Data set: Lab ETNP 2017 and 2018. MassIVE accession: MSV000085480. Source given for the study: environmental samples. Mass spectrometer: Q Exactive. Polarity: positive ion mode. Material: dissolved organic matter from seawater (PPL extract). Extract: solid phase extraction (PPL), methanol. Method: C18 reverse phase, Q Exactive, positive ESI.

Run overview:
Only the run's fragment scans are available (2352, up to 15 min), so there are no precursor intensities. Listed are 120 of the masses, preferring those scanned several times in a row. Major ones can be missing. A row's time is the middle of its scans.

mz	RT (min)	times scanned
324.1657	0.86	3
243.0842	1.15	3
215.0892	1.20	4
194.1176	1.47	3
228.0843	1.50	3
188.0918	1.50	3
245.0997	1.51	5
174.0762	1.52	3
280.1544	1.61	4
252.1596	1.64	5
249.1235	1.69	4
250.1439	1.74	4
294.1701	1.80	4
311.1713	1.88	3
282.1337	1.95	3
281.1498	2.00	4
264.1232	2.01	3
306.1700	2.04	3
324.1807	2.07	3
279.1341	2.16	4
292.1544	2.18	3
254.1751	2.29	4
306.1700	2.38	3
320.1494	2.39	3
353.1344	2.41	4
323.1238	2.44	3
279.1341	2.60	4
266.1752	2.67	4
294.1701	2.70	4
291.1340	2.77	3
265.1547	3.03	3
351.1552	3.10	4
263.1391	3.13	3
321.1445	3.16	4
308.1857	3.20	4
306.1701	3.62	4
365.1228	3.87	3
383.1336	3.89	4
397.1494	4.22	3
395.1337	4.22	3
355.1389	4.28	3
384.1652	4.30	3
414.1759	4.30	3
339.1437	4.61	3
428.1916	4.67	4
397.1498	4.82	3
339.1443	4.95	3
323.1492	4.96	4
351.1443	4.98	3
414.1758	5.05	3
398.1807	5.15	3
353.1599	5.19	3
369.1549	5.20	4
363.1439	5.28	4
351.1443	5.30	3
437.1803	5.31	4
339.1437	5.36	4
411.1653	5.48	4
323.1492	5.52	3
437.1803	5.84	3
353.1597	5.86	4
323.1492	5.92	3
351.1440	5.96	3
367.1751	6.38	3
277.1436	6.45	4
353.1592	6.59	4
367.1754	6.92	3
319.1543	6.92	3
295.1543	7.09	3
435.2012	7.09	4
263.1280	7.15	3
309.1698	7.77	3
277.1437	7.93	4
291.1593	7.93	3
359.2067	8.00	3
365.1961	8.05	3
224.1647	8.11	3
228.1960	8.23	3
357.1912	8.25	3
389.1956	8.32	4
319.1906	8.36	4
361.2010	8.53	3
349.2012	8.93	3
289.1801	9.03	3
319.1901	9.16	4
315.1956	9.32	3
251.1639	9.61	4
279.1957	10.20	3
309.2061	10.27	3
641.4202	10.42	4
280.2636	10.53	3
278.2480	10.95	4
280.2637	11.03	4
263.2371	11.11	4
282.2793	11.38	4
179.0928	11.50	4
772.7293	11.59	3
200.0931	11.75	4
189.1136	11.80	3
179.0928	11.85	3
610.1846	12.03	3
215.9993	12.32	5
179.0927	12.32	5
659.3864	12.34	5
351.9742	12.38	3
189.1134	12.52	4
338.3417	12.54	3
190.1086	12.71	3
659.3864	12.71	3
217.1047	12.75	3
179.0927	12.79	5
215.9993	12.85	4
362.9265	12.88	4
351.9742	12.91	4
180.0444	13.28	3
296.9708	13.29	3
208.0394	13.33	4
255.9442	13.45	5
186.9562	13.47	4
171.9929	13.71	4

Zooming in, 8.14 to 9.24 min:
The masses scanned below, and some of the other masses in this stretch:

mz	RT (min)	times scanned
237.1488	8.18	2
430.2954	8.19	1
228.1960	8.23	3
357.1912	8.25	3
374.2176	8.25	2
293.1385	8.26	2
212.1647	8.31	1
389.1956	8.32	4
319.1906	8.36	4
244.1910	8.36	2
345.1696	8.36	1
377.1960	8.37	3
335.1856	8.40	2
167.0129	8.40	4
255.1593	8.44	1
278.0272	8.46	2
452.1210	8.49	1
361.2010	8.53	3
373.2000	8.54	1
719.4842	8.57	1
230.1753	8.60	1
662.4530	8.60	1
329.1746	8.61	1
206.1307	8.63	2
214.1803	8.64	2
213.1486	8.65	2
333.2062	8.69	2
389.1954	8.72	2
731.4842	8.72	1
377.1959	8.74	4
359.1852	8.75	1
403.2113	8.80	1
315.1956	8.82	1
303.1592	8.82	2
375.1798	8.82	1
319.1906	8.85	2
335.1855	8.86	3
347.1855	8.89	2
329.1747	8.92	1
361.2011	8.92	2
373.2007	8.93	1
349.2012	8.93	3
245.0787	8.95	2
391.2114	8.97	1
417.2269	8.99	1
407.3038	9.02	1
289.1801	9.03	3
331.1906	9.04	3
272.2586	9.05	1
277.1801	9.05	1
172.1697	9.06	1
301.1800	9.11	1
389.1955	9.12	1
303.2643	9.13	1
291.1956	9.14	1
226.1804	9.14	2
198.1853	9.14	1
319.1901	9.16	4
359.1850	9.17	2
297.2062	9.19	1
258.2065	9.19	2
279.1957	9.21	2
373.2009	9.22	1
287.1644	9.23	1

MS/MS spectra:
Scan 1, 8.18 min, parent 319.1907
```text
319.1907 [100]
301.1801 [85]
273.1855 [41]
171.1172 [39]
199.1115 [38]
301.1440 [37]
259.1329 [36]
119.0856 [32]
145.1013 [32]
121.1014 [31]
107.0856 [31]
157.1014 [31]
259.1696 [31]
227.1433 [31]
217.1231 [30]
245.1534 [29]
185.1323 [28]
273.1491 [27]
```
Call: Fragment formulas: 301.1801 C19H25O3+, 273.1855 C18H25O2+. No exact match. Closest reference: parthenolide, C=C1C(=O)OC2C1CCC(C)=CCCC1(C)OC21 ([M+H]+ 249.1485), shifted by +70.0419 (+C4H6O). Likely C19H26O4, observed as [M+H]+. The scaffold is a hypothesis.

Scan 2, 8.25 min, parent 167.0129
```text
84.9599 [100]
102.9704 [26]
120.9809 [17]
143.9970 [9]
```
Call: Reads as inorganic or metal-containing ion. Estimated probability 0.80.

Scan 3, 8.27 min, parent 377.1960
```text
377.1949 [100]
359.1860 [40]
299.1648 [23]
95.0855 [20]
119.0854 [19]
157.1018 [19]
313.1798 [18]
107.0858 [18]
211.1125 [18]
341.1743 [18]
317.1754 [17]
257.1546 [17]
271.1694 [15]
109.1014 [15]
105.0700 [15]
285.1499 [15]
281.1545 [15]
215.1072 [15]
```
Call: Fragments: 359.1860 C21H27O5+, 299.1648 C19H23O3+. Ion C21H29O6+, likely [M+H]+ of C21H28O6; structure open. Estimated probability 0.82. Likely class: Prenol lipids.

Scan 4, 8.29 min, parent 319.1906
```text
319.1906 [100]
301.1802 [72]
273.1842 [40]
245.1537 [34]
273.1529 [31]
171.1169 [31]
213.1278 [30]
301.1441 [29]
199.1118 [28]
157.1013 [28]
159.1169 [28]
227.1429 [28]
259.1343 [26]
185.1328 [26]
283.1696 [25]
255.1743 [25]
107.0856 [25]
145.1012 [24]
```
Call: Fragment formulas: 301.1802 C19H25O3+, 245.1537 C16H21O2+, 213.1278 C15H17O+, 171.1169 C13H15+. Composition C19H27O4+; not identified further. Estimated probability 1.00.

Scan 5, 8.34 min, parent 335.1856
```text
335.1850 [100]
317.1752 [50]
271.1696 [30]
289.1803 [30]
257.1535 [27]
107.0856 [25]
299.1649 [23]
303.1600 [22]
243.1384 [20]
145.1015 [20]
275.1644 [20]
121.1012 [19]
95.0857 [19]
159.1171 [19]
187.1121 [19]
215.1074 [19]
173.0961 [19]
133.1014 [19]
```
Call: Assigned product ions: 317.1752 C19H25O4+, 289.1803 C18H25O3+, 271.1696 C18H23O2+. Composition C19H27O5+; not identified further. Estimated probability 1.00.

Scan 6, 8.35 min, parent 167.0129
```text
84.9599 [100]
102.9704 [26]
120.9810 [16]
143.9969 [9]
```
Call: Reads as inorganic or metal-containing ion. Estimated probability 0.80.

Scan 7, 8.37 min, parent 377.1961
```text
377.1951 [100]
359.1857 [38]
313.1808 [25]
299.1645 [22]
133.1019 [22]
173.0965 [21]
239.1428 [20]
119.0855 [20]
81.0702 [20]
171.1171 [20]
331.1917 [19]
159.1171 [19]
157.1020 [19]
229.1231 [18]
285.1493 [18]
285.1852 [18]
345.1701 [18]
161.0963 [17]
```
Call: Peaks explained: 359.1857 C21H27O5+, 313.1808 C20H25O3+, 299.1645 C19H23O3+, 239.1428 C17H19O+, 173.0965 C12H13O+, 133.1019 C10H13+. Ion C21H29O6+, likely [M+H]+ of C21H28O6; structure open. Estimated probability 0.91.

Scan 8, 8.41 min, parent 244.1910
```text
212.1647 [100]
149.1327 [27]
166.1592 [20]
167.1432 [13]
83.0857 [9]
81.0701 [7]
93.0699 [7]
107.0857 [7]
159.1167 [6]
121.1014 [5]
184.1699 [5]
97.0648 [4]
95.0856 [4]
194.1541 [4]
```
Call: Peaks explained: 212.1647 C12H22NO2+, 167.1432 C11H19O+, 166.1592 C11H20N+, 149.1327 C11H17+. Ion C13H26NO3+, likely [M+H]+ of C13H25NO3; structure open. Estimated probability 1.00.

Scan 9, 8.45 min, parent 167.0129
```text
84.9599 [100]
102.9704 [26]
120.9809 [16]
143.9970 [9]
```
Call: Reads as inorganic or metal-containing ion. Estimated probability 0.80.

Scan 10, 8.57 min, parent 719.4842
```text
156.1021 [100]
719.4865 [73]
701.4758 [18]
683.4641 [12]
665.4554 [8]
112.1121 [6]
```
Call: Assigned ions: 701.4758 C40H65N2O8+, 683.4641 C40H63N2O7+, 156.1021 C8H14NO2+, 112.1121 C7H14N+. Ion formula probably C40H67N2O9+. Estimated probability 0.78.

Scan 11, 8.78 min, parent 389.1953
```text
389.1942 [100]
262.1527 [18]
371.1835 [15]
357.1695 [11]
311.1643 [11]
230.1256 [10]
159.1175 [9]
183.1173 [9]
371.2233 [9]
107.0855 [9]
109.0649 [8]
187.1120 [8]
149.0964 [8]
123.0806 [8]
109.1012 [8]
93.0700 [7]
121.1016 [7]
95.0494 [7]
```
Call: Mass differences fit CH4O to 357.1695. Composition C22H29O6+; not identified further. This scan alone may not settle the call. Estimated probability 0.97.
Structure candidates for C22H28O6 [M+H]+, most likely first:
- Quassin, COC1=CC(C)C2CC3OC(=O)CC4C(C)=C(OC)C(=O)C(C2(C)C1=O)C34C (40%)
- COC1=CC(C)C2CC3OC(=O)C=C4C(C)C5OCOC5C(C43C)C2(C)C1=O (10%)
- other (50%)

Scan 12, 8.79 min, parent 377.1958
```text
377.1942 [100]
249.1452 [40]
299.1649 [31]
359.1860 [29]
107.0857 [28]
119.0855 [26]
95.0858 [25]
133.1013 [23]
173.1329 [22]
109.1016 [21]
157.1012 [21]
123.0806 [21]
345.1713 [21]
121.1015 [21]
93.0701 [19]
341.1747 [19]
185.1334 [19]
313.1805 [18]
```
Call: Mass differences fit H2O to 359.1860, 2 H2O to 341.1747, CH2O2 + H2O to 313.1805. Assigned ions: 359.1860 C21H27O5+, 299.1649 C19H23O3+. Ion C21H29O6+, likely [M+H]+ of C21H28O6; structure open. Estimated probability 0.83.
Structure candidates for C21H28O6 [M+H]+, most likely first:
- picrasin B, COC1=C(C)C2CC(=O)OC3CC4C(C)CC(O)C(=O)C4(C)C(C1=O)C32C (22%)
- 12alpha-Hydroxy-13,18-dehydroparain, C=C1C(O)C(O)C2C3(C)C(=O)C(OC)=CC(C)C3CC3OC(=O)CC1C32C (5%)
- other (73%)

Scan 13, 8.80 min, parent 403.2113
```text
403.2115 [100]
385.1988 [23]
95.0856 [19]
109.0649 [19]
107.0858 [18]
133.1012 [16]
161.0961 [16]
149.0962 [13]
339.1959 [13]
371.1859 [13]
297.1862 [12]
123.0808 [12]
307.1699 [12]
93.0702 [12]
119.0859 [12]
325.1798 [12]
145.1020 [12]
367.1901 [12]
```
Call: Mass differences fit CH4O to 371.1859, 2 H2O to 367.1901, CH2O2 + H2O to 339.1959. Peaks explained: 109.0649 C7H9O+, 107.0858 C8H11+, 95.0856 C7H11+. Ion formula probably C23H31O6+. Estimated probability 0.88.

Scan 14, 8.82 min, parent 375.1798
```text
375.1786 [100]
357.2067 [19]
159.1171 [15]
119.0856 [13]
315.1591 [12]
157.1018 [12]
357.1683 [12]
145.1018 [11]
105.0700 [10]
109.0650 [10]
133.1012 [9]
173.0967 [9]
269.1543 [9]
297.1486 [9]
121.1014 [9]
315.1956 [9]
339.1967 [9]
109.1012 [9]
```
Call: Mass differences fit H2O to 357.1683, C2H4O2 to 315.1591. Composition C21H27O6+; not identified further. This scan alone may not settle the call. Estimated probability 0.94.

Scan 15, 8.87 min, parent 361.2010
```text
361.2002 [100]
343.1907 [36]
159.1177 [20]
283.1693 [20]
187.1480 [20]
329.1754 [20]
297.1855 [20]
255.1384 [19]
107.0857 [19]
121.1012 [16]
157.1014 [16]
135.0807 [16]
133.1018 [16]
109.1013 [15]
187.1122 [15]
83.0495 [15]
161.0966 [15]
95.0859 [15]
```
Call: Fragments: 343.1907 C21H27O4+, 329.1754 C20H25O4+, 297.1855 C20H25O2+, 283.1693 C19H23O2+, 187.1480 C14H19+, 159.1177 C12H15+. Composition C21H29O5+; not identified further. Estimated probability 1.00.

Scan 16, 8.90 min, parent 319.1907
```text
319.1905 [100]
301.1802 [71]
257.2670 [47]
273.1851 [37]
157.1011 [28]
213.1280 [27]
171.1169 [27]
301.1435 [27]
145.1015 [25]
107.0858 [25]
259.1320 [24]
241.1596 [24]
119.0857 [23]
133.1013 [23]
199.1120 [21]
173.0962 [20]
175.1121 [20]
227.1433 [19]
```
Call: Peaks explained: 301.1802 C19H25O3+, 273.1851 C18H25O2+, 213.1280 C15H17O+, 171.1169 C13H15+, 157.1011 C12H13+, 145.1015 C11H13+. Composition C19H27O4+; not identified further. Estimated probability 1.00.

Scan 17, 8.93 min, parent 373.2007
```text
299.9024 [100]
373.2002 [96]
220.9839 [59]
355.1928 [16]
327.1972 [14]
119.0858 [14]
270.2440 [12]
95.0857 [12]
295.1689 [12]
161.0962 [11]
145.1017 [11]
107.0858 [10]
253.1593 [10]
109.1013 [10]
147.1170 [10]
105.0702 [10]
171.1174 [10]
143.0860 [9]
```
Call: Assigned ions: 295.1689 C20H23O2+, 119.0858 C9H11+, 95.0857 C7H11+. Composition C22H29O5+; not identified further.

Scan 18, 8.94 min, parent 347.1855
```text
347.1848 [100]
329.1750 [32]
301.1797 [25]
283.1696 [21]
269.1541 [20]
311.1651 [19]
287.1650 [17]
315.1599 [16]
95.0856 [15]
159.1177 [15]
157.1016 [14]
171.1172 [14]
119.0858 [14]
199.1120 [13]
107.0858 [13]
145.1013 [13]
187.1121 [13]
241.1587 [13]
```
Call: Assigned ions: 329.1750 C20H25O4+, 311.1651 C20H23O3+, 301.1797 C19H25O3+, 287.1650 C18H23O3+, 283.1696 C19H23O2+, 269.1541 C18H21O2+. Composition C20H27O5+; not identified further. Estimated probability 1.00.

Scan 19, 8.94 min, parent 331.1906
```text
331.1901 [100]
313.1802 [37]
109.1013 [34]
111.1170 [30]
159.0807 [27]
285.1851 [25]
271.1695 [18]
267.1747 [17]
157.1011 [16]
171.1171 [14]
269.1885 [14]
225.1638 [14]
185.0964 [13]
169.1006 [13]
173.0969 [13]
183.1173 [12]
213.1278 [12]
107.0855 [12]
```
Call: Peaks explained: 313.1802 C20H25O3+, 111.1170 C8H15+, 109.1013 C8H13+. Composition C20H27O4+; not identified further. Estimated probability 1.00.

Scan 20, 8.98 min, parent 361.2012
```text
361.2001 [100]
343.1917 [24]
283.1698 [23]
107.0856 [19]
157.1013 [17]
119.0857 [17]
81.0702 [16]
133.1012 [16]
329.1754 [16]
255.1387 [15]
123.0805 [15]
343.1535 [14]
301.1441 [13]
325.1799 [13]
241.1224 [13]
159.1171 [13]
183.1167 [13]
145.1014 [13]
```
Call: Fragment formulas: 343.1917 C21H27O4+, 283.1698 C19H23O2+, 107.0856 C8H11+. Composition C21H29O5+; not identified further. Estimated probability 1.00.

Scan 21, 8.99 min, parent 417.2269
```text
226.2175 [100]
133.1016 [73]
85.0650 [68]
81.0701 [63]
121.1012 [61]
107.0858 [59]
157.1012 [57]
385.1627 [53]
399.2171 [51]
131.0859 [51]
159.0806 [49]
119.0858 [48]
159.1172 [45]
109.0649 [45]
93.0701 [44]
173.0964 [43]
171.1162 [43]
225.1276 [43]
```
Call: Mass differences fit H2O to 399.2171. Peaks explained: 133.1016 C10H13+, 121.1012 C9H13+, 85.0650 C5H9O+, 81.0701 C6H9+. Ion C24H33O6+, likely [M+H]+ of C24H32O6; structure open. Estimated probability 0.83.
Structure candidates for C24H32O6 [M+H]+, most likely first:
- Bufarenogin, CC12CCC(O)CC1CCC1C2C(=O)C(O)C2(C)C(c3ccc(=O)oc3)CCC12O (27%)
- Asperterpene F, C=C1CC2C3(C)CCC(=O)C(C)(C)C3C(=O)C(O)C2(C)C2C(=O)OC(C)C(=O)C12C (18%)
- Hellebrigenin, CC12CCC3C(CCC4(O)CC(O)CCC34C=O)C1(O)CCC2c1ccc(=O)oc1 (4%)
- Atranone C, CC1=CCC2=C(C(C)C)CC(=O)OC2(C)CCC(C)=C2OC(=O)C3C2C1OC3(C)O (3%)
- other (48%)

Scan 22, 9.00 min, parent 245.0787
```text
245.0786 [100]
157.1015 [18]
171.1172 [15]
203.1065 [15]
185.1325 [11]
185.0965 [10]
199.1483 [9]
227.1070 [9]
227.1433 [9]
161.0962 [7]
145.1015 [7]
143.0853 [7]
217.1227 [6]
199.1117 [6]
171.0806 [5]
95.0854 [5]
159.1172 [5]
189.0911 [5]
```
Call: Fragments: 161.0962 C11H13O+, 143.0853 C11H11+. Ion formula probably C12H14NaO4+.

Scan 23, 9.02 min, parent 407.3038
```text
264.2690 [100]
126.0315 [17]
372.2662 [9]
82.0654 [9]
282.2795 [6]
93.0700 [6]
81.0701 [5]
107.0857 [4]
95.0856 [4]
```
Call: Low-mass fragments fit 93.0700 C7H9+, 82.0654 C5H8N+, 81.0701 C6H9+. Ranked ion formulas (unconfirmed): C21H44ClN2O3+ 0.10. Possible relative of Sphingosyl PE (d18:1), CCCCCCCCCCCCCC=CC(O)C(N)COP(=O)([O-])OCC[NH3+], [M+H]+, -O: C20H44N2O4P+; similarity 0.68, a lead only.

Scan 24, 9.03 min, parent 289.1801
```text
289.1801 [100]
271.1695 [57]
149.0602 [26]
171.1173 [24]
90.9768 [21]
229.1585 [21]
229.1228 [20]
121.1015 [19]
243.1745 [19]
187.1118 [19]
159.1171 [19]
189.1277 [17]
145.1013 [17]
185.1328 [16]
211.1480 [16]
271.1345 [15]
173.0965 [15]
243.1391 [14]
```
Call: Peaks explained: 271.1695 C18H23O2+, 229.1585 C16H21O+, 171.1173 C13H15+, 149.0602 C9H9O2+. Composition C18H25O3+; not identified further. Estimated probability 0.99.

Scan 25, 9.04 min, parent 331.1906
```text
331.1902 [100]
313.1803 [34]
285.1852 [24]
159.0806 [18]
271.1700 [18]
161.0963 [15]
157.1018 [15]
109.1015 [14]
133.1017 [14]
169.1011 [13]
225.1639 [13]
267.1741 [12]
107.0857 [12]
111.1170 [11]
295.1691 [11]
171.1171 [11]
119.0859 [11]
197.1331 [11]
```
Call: Assigned product ions: 313.1803 C20H25O3+, 285.1852 C19H25O2+, 159.0806 C11H11O+. Composition C20H27O4+; not identified further. Estimated probability 1.00.

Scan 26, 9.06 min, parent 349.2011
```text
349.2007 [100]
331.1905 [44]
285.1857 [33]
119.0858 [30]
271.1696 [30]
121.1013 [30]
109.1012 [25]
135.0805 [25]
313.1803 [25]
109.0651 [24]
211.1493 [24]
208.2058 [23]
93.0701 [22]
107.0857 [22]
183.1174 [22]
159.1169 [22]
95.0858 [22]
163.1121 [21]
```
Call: Fragment formulas: 331.1905 C20H27O4+, 285.1857 C19H25O2+, 271.1696 C18H23O2+, 119.0858 C9H11+. Composition C20H29O5+; not identified further. Estimated probability 1.00.

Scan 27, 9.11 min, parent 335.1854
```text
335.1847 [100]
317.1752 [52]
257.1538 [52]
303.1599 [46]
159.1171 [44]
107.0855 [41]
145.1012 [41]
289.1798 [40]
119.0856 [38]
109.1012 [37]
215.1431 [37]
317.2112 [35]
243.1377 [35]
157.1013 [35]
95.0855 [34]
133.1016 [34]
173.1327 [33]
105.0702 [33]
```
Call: Peaks explained: 317.1752 C19H25O4+, 257.1538 C17H21O2+. Composition C19H27O5+; not identified further. Estimated probability 1.00.

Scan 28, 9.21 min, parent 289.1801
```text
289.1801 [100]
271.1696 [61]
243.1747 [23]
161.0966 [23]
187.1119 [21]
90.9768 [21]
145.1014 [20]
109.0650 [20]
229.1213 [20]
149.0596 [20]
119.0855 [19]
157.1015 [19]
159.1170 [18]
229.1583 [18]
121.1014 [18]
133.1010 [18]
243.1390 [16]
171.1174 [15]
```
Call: Peaks explained: 271.1696 C18H23O2+, 243.1747 C17H23O+. Composition C18H25O3+; not identified further. Estimated probability 0.99.

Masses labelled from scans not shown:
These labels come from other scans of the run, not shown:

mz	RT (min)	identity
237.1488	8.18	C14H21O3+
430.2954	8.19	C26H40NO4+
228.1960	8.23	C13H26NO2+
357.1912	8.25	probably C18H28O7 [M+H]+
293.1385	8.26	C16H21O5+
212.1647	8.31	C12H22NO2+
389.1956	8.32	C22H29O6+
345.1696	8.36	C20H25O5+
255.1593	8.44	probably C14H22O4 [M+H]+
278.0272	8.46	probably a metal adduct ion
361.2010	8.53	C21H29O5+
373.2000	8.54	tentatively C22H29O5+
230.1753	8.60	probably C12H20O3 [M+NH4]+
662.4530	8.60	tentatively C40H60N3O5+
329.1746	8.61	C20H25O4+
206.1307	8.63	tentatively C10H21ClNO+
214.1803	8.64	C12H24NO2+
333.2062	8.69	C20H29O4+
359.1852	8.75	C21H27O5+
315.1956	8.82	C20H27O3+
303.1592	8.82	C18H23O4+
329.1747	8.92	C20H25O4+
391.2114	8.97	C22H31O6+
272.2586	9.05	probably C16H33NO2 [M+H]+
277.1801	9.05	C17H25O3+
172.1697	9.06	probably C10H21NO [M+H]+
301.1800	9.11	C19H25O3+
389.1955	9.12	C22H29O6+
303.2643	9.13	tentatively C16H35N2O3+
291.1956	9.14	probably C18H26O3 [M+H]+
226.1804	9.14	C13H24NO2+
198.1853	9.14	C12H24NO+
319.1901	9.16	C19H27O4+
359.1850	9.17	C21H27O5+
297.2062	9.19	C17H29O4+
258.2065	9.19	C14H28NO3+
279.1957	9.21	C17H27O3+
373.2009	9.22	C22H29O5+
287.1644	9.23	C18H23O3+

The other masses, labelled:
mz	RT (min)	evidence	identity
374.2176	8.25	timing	probably [M+NH4]+ of the molecule that gives 357.1912 (C18H28O7)
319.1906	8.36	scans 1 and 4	probably C19H26O4 [M+H]+
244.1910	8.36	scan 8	probably C13H25NO3 [M+H]+
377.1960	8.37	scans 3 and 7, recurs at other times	probably C21H28O6 [M+H]+ (perhaps background, or a peak's tail)
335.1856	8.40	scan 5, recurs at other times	C19H27O5+ (perhaps background, or a peak's tail)
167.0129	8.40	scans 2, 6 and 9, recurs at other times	probably an inorganic or metal-containing ion (perhaps background, or a peak's tail)
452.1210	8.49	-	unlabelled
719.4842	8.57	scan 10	tentatively C40H67N2O9+
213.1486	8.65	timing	probably [M+H]+ of the molecule that gives 230.1753 (C12H20O3)
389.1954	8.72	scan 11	probably C22H29O6+
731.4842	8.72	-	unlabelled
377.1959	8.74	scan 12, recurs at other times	probably C21H28O6 [M+H]+ (perhaps background, or a peak's tail)
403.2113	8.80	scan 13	tentatively C23H31O6+
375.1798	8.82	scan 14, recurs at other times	probably C21H27O6+ (perhaps background, or a peak's tail)
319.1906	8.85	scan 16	C19H27O4+
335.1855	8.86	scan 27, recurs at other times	C19H27O5+ (perhaps background, or a peak's tail)
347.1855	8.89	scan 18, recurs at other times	C20H27O5+ (perhaps background, or a peak's tail)
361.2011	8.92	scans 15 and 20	C21H29O5+
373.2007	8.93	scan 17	probably C22H29O5+
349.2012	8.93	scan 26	C20H29O5+
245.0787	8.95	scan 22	tentatively C12H14NaO4+
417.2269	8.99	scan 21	probably C24H32O6 [M+H]+
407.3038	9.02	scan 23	unlabelled
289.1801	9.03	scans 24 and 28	C18H25O3+
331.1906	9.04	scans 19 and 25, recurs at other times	C20H27O4+ (perhaps background, or a peak's tail)

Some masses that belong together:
- At 8.25 min, 2 masses probably come from one molecule, C18H28O7: 357.1912 [M+H]+ and 374.2176 [M+NH4]+.
- At 8.60 min, 2 masses probably come from one molecule, C12H20O3: 230.1753 [M+NH4]+ and 213.1486 [M+H]+.